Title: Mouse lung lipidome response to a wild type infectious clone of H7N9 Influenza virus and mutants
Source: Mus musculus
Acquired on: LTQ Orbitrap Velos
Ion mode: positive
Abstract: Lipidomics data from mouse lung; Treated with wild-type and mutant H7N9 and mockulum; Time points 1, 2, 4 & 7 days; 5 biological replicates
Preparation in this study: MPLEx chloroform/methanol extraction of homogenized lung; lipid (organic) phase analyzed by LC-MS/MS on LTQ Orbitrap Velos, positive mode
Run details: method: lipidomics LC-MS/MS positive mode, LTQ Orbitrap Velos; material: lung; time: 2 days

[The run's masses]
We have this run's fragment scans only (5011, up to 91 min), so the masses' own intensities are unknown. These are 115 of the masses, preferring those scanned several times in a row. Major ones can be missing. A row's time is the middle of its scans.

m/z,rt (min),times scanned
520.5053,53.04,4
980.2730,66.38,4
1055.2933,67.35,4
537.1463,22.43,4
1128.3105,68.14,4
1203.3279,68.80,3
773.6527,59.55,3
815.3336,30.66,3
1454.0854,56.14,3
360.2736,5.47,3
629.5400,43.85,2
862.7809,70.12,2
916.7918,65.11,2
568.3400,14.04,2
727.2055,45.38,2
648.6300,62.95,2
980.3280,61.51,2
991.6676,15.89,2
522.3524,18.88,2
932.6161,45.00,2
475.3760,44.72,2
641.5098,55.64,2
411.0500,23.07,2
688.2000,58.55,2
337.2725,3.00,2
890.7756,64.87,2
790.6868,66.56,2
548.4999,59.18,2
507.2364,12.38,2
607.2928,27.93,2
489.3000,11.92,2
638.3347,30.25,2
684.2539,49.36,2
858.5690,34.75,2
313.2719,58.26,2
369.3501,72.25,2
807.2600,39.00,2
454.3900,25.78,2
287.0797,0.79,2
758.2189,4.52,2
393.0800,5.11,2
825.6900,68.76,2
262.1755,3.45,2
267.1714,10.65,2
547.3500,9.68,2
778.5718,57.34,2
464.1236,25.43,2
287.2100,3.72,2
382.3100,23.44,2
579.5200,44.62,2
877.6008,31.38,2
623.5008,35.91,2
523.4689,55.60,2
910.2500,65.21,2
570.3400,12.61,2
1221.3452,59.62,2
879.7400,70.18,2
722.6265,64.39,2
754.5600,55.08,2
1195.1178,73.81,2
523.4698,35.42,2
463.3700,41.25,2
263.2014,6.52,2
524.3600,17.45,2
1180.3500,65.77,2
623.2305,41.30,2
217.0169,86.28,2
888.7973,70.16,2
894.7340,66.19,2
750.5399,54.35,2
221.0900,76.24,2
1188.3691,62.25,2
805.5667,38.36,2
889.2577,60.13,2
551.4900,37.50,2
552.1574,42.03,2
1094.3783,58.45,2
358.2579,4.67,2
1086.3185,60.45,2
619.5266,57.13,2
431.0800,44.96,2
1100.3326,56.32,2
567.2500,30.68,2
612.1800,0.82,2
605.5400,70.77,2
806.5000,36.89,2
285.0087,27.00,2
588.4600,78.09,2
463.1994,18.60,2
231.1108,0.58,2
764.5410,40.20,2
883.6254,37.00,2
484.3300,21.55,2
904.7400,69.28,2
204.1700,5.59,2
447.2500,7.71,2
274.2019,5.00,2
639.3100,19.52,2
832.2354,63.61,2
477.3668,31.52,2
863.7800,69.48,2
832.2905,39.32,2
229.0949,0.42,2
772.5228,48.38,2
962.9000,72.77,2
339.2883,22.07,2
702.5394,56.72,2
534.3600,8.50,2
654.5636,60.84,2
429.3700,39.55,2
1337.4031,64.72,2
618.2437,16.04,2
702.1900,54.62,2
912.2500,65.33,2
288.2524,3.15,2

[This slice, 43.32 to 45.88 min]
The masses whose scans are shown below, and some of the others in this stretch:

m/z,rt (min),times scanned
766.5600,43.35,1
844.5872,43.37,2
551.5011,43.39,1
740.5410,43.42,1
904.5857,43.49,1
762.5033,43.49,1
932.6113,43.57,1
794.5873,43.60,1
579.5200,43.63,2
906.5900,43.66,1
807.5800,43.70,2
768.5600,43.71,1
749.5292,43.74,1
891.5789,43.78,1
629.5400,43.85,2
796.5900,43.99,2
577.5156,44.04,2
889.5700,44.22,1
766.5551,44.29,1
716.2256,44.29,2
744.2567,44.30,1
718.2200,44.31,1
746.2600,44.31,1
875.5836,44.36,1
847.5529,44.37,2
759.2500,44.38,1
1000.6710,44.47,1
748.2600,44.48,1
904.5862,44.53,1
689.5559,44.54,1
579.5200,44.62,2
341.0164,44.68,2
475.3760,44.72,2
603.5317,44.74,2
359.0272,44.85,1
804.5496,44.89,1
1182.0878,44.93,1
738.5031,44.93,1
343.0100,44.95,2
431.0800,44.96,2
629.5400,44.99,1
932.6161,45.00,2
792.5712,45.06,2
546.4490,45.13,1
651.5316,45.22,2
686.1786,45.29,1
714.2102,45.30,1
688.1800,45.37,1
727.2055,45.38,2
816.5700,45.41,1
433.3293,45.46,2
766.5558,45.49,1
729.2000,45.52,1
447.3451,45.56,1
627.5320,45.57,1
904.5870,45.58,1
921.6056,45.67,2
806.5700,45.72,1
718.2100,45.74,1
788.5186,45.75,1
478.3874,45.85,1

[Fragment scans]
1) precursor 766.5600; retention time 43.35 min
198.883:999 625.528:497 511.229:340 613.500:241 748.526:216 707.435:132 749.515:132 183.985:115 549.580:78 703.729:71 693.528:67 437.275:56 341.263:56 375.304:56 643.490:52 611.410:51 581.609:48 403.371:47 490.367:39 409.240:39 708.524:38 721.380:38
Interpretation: Best ion formula, uncertain: C40H81NO10P+. This scan alone may not settle the call. Much of the strong signal is not assigned to this ion.

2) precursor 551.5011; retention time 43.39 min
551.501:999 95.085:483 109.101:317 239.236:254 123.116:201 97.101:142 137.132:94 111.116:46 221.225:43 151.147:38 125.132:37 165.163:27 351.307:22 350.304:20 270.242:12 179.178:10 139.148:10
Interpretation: Composition C35H67O4+; not identified further. (p = 1.00). Likely class: Glycerolipids.
Peaks:
95.085 C7H11+
97.101 C7H13+
109.101 C8H13+
111.116 C8H15+
123.116 C9H15+
125.132 C9H17+
137.132 C10H17+
151.147 C11H19+
165.163 C12H21+
221.225 C16H29+
239.236 C16H31O+
551.501 C35H67O4+ (precursor)

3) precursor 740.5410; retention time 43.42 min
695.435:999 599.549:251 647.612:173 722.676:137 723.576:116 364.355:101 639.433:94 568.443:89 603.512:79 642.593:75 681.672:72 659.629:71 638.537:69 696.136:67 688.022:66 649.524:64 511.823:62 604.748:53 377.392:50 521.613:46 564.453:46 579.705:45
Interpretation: Best ion formula, uncertain: C38H79NO10P+. Much of the strong signal is not assigned to this ion.

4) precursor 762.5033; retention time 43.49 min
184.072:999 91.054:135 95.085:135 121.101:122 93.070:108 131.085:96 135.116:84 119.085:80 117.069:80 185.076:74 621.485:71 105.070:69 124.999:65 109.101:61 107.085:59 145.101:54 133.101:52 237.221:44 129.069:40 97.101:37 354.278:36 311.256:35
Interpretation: Composition C43H73NO8P+; not identified further. (p = 1.00).
Peaks:
91.054 C7H7+
93.070 C7H9+
95.085 C7H11+
105.070 C8H9+
107.085 C8H11+
109.101 C8H13+
117.069 C9H9+
119.085 C9H11+
121.101 C9H13+
124.999 C2H6O4P+
129.069 C10H9+
131.085 C10H11+
133.101 C10H13+
135.116 C10H15+
145.101 C11H13+
184.072 C5H15NO4P+
237.221 C16H29O+
621.485 C41H65O4+

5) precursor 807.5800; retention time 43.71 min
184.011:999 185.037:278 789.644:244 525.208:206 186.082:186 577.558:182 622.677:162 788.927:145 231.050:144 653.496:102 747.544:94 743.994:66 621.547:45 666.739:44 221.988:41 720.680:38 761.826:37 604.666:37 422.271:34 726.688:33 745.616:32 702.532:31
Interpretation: Likely the lipid PC 34:2;O2 (C42H80NO10P, [M+NH4]+). This scan alone may not settle the call. (p = 0.74).
Peaks:
184.011 C6H4N2O5+•
231.050 C9H11O7+

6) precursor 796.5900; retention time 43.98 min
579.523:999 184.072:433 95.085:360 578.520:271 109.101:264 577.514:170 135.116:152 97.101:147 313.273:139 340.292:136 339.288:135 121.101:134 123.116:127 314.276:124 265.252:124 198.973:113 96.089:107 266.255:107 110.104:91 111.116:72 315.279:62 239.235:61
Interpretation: Small ions: 135.116 C10H15+, 123.116 C9H15+, 121.101 C9H13+, 111.116 C8H15+, 109.101 C8H13+, 97.101 C7H13+, 95.085 C7H11+. No formula scored well. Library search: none.

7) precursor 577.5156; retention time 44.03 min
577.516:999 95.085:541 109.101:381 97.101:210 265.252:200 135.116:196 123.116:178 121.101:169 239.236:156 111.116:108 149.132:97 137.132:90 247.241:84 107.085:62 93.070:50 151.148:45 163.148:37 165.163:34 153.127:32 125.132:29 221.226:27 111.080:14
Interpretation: Composition C37H69O4+; not identified further. (p = 1.00). Likely class: Glycerolipids.
Peaks:
93.070 C7H9+
95.085 C7H11+
97.101 C7H13+
107.085 C8H11+
109.101 C8H13+
111.116 C8H15+
121.101 C9H13+
123.116 C9H15+
125.132 C9H17+
135.116 C10H15+
137.132 C10H17+
149.132 C11H17+
151.148 C11H19+
153.127 C10H17O+
163.148 C12H19+
165.163 C12H21+
221.226 C16H29+
239.236 C16H31O+
247.241 C18H31+
265.252 C18H33O+
577.516 C37H69O4+ (precursor)

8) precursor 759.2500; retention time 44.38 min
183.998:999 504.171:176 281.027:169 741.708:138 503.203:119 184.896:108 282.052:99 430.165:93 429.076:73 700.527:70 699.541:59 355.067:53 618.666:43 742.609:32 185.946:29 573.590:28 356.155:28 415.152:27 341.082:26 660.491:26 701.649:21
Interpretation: No formula scored well. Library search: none.

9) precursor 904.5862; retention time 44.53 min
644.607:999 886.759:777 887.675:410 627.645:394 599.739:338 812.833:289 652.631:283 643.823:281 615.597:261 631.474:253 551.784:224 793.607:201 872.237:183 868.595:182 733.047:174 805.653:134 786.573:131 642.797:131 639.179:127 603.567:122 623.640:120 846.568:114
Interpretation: Best ion formula, uncertain: C47H87NO13P+.

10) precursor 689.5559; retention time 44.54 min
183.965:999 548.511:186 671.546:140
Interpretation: Likely inorganic or metal-containing ion. (p = 0.65)

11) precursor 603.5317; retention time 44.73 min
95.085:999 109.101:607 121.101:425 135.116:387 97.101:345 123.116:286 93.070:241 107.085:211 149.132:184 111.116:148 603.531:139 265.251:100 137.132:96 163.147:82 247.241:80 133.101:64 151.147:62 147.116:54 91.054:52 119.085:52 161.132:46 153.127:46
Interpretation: C39H71O4+; most likely C39H72O5 as [M+H-H2O]+. No structure assigned. (p = 0.95). Likely class: Glycerolipids.
Peaks:
91.054 C7H7+
93.070 C7H9+
95.085 C7H11+
97.101 C7H13+
107.085 C8H11+
109.101 C8H13+
111.116 C8H15+
119.085 C9H11+
121.101 C9H13+
123.116 C9H15+
133.101 C10H13+
135.116 C10H15+
137.132 C10H17+
147.116 C11H15+
149.132 C11H17+
151.147 C11H19+
153.127 C10H17O+
161.132 C12H17+
163.147 C12H19+
247.241 C18H31+
265.251 C18H33O+
603.531 C39H71O4+ (precursor)

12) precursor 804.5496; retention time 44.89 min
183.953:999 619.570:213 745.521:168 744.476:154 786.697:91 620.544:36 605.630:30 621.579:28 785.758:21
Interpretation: Best ion formula, uncertain: C46H79NO8P+. This scan alone may not settle the call. Much of the strong signal is not assigned to this ion.

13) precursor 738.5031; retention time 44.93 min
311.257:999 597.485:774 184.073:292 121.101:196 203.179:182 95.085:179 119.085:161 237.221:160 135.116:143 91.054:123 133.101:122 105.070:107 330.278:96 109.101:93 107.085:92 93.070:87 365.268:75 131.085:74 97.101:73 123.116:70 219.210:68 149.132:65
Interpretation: Composition C41H73NO8P+; not identified further. (p = 1.00). Likely class: Glycerophospholipids.
Peaks:
91.054 C7H7+
93.070 C7H9+
95.085 C7H11+
97.101 C7H13+
105.070 C8H9+
107.085 C8H11+
109.101 C8H13+
119.085 C9H11+
121.101 C9H13+
123.116 C9H15+
131.085 C10H11+
133.101 C10H13+
135.116 C10H15+
149.132 C11H17+
184.073 C5H15NO4P+
203.179 C15H23+
219.210 C16H27+
237.221 C16H29O+
311.257 C19H35O3+
330.278 C22H36NO+
365.268 C22H37O4+
597.485 C39H65O4+

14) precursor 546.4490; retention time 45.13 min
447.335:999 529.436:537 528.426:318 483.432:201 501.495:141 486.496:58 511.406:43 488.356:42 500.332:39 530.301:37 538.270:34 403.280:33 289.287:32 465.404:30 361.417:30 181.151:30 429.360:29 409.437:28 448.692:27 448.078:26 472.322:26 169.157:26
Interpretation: Best ion formula, uncertain: C34H60NO4+.

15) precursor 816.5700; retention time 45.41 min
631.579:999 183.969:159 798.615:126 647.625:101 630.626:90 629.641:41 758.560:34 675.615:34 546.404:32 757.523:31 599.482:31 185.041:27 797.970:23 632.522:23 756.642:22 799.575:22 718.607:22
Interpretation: Best ion formula, uncertain: C44H83NO10P+. This scan alone may not settle the call. (p = 0.75).
Peaks:
631.579 C38H80O4P+

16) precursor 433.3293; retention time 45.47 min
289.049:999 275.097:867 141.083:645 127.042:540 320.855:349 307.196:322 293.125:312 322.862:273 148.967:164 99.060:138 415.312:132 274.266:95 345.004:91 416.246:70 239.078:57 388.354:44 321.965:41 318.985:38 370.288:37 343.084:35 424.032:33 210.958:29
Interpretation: Best ion formula, uncertain: C27H45O4+. This scan alone may not settle the call. Much of the strong signal is not assigned to this ion.

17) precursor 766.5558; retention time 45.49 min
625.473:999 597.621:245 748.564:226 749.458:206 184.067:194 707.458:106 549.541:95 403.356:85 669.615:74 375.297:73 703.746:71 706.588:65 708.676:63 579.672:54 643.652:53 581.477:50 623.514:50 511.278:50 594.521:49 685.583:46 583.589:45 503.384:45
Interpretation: Best ion formula, uncertain: C40H81NO10P+.

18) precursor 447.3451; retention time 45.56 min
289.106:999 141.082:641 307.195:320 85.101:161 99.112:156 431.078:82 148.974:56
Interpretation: Best ion formula, uncertain: C28H47O4+. This scan alone may not settle the call. Much of the strong signal is not assigned to this ion.

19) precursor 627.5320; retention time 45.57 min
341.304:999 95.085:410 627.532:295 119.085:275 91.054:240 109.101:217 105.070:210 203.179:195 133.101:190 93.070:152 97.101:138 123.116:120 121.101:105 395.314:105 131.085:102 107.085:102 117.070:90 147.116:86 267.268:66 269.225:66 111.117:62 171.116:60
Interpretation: Best ion formula, uncertain: C41H71O4+.
Peaks:
91.054 C7H7+
93.070 C7H9+
95.085 C7H11+
97.101 C7H13+
105.070 C8H9+
107.085 C8H11+
109.101 C8H13+
111.117 C8H15+
117.070 C9H9+
119.085 C9H11+
121.101 C9H13+
123.116 C9H15+
131.085 C10H11+
133.101 C10H13+
147.116 C11H15+
171.116 C13H15+
203.179 C15H23+
267.268 C18H35O+
269.225 C20H29+
341.304 C21H41O3+
395.314 C24H43O4+
627.532 C41H71O4+ (precursor)

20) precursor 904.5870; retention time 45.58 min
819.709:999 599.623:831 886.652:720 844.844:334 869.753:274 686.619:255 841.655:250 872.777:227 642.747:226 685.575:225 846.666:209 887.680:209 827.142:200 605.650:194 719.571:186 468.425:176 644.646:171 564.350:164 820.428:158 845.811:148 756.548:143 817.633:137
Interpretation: Best ion formula, uncertain: C47H87NO13P+. Much of the strong signal is not assigned to this ion.

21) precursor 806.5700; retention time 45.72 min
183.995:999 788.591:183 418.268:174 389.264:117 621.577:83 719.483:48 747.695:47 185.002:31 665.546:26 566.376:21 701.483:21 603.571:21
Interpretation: Best ion formula, uncertain: C46H81NO8P+. (p = 0.64).
Peaks:
621.577 C40H77O4+

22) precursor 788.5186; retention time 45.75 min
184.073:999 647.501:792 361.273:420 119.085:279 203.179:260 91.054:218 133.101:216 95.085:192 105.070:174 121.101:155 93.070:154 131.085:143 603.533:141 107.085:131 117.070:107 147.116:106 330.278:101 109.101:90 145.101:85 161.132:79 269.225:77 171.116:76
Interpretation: Composition C45H75NO8P+; not identified further. (p = 1.00). Likely class: Glycerophospholipids.
Peaks:
91.054 C7H7+
93.070 C7H9+
95.085 C7H11+
105.070 C8H9+
107.085 C8H11+
109.101 C8H13+
117.070 C9H9+
119.085 C9H11+
121.101 C9H13+
131.085 C10H11+
133.101 C10H13+
145.101 C11H13+
147.116 C11H15+
161.132 C12H17+
171.116 C13H15+
184.073 C5H15NO4P+
203.179 C15H23+
269.225 C20H29+
330.278 C22H36NO+
361.273 C23H37O3+
603.533 C39H71O4+
647.501 C43H67O4+

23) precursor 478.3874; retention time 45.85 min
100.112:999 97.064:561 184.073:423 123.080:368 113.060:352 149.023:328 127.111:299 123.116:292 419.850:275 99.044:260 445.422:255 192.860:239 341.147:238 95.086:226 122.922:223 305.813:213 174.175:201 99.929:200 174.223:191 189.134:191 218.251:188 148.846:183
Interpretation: Small ions: 127.111 C8H15O+, 123.116 C9H15+, 123.080 C8H11O+, 113.060 C6H9O2+, 100.112 C6H14N+, 99.044 C5H7O2+, 95.086 C7H11+. No formula scored well. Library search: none.

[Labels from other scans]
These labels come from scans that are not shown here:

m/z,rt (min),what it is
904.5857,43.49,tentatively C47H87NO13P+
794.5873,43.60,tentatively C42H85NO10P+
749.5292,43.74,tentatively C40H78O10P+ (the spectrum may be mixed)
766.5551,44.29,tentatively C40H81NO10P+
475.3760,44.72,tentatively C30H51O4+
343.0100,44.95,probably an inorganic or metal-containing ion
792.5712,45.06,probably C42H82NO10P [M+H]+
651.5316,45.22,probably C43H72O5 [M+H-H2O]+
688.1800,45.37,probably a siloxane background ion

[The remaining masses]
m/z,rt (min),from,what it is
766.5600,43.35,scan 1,tentatively C40H81NO10P+ (the spectrum may be mixed)
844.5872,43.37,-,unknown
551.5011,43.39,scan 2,C35H67O4+
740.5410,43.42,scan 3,tentatively C38H79NO10P+ (the spectrum may be mixed)
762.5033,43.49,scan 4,C43H73NO8P+
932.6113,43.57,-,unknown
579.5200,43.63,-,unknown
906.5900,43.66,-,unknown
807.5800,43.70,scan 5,"likely PC 34:2;O2, C42H80NO10P [M+NH4]+"
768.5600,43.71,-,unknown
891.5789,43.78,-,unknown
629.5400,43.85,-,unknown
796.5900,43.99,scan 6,unknown
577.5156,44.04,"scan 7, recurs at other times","C37H69O4+ (perhaps background, or a peak's tail)"
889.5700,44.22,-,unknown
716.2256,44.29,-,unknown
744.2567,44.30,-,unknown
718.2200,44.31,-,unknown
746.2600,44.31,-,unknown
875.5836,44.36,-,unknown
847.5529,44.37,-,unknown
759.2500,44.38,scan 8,unknown
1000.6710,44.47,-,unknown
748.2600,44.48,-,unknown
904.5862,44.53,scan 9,tentatively C47H87NO13P+
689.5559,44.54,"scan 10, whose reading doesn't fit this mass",unknown
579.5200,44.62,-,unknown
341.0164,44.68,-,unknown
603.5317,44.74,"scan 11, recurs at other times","probably C39H72O5 [M+H-H2O]+ (perhaps background, or a peak's tail)"
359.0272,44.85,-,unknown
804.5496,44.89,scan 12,tentatively C46H79NO8P+ (the spectrum may be mixed)
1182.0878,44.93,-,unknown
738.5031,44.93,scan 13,C41H73NO8P+
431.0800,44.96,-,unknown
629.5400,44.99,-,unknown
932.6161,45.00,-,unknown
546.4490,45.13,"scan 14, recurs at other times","tentatively C34H60NO4+ (perhaps background, or a peak's tail)"
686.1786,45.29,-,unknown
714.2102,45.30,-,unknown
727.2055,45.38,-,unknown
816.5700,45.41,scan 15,tentatively C44H83NO10P+
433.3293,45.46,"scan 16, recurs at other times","tentatively C27H45O4+ (the spectrum may be mixed) (perhaps background, or a peak's tail)"
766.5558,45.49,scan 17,tentatively C40H81NO10P+
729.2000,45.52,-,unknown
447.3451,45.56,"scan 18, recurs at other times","tentatively C28H47O4+ (the spectrum may be mixed) (perhaps background, or a peak's tail)"
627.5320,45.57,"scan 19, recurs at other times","tentatively C41H71O4+ (perhaps background, or a peak's tail)"
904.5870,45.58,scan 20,tentatively C47H87NO13P+ (the spectrum may be mixed)
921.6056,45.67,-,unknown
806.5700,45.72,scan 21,tentatively C46H81NO8P+
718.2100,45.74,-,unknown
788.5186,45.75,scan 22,C45H75NO8P+
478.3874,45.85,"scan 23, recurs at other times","unknown (perhaps background, or a peak's tail)"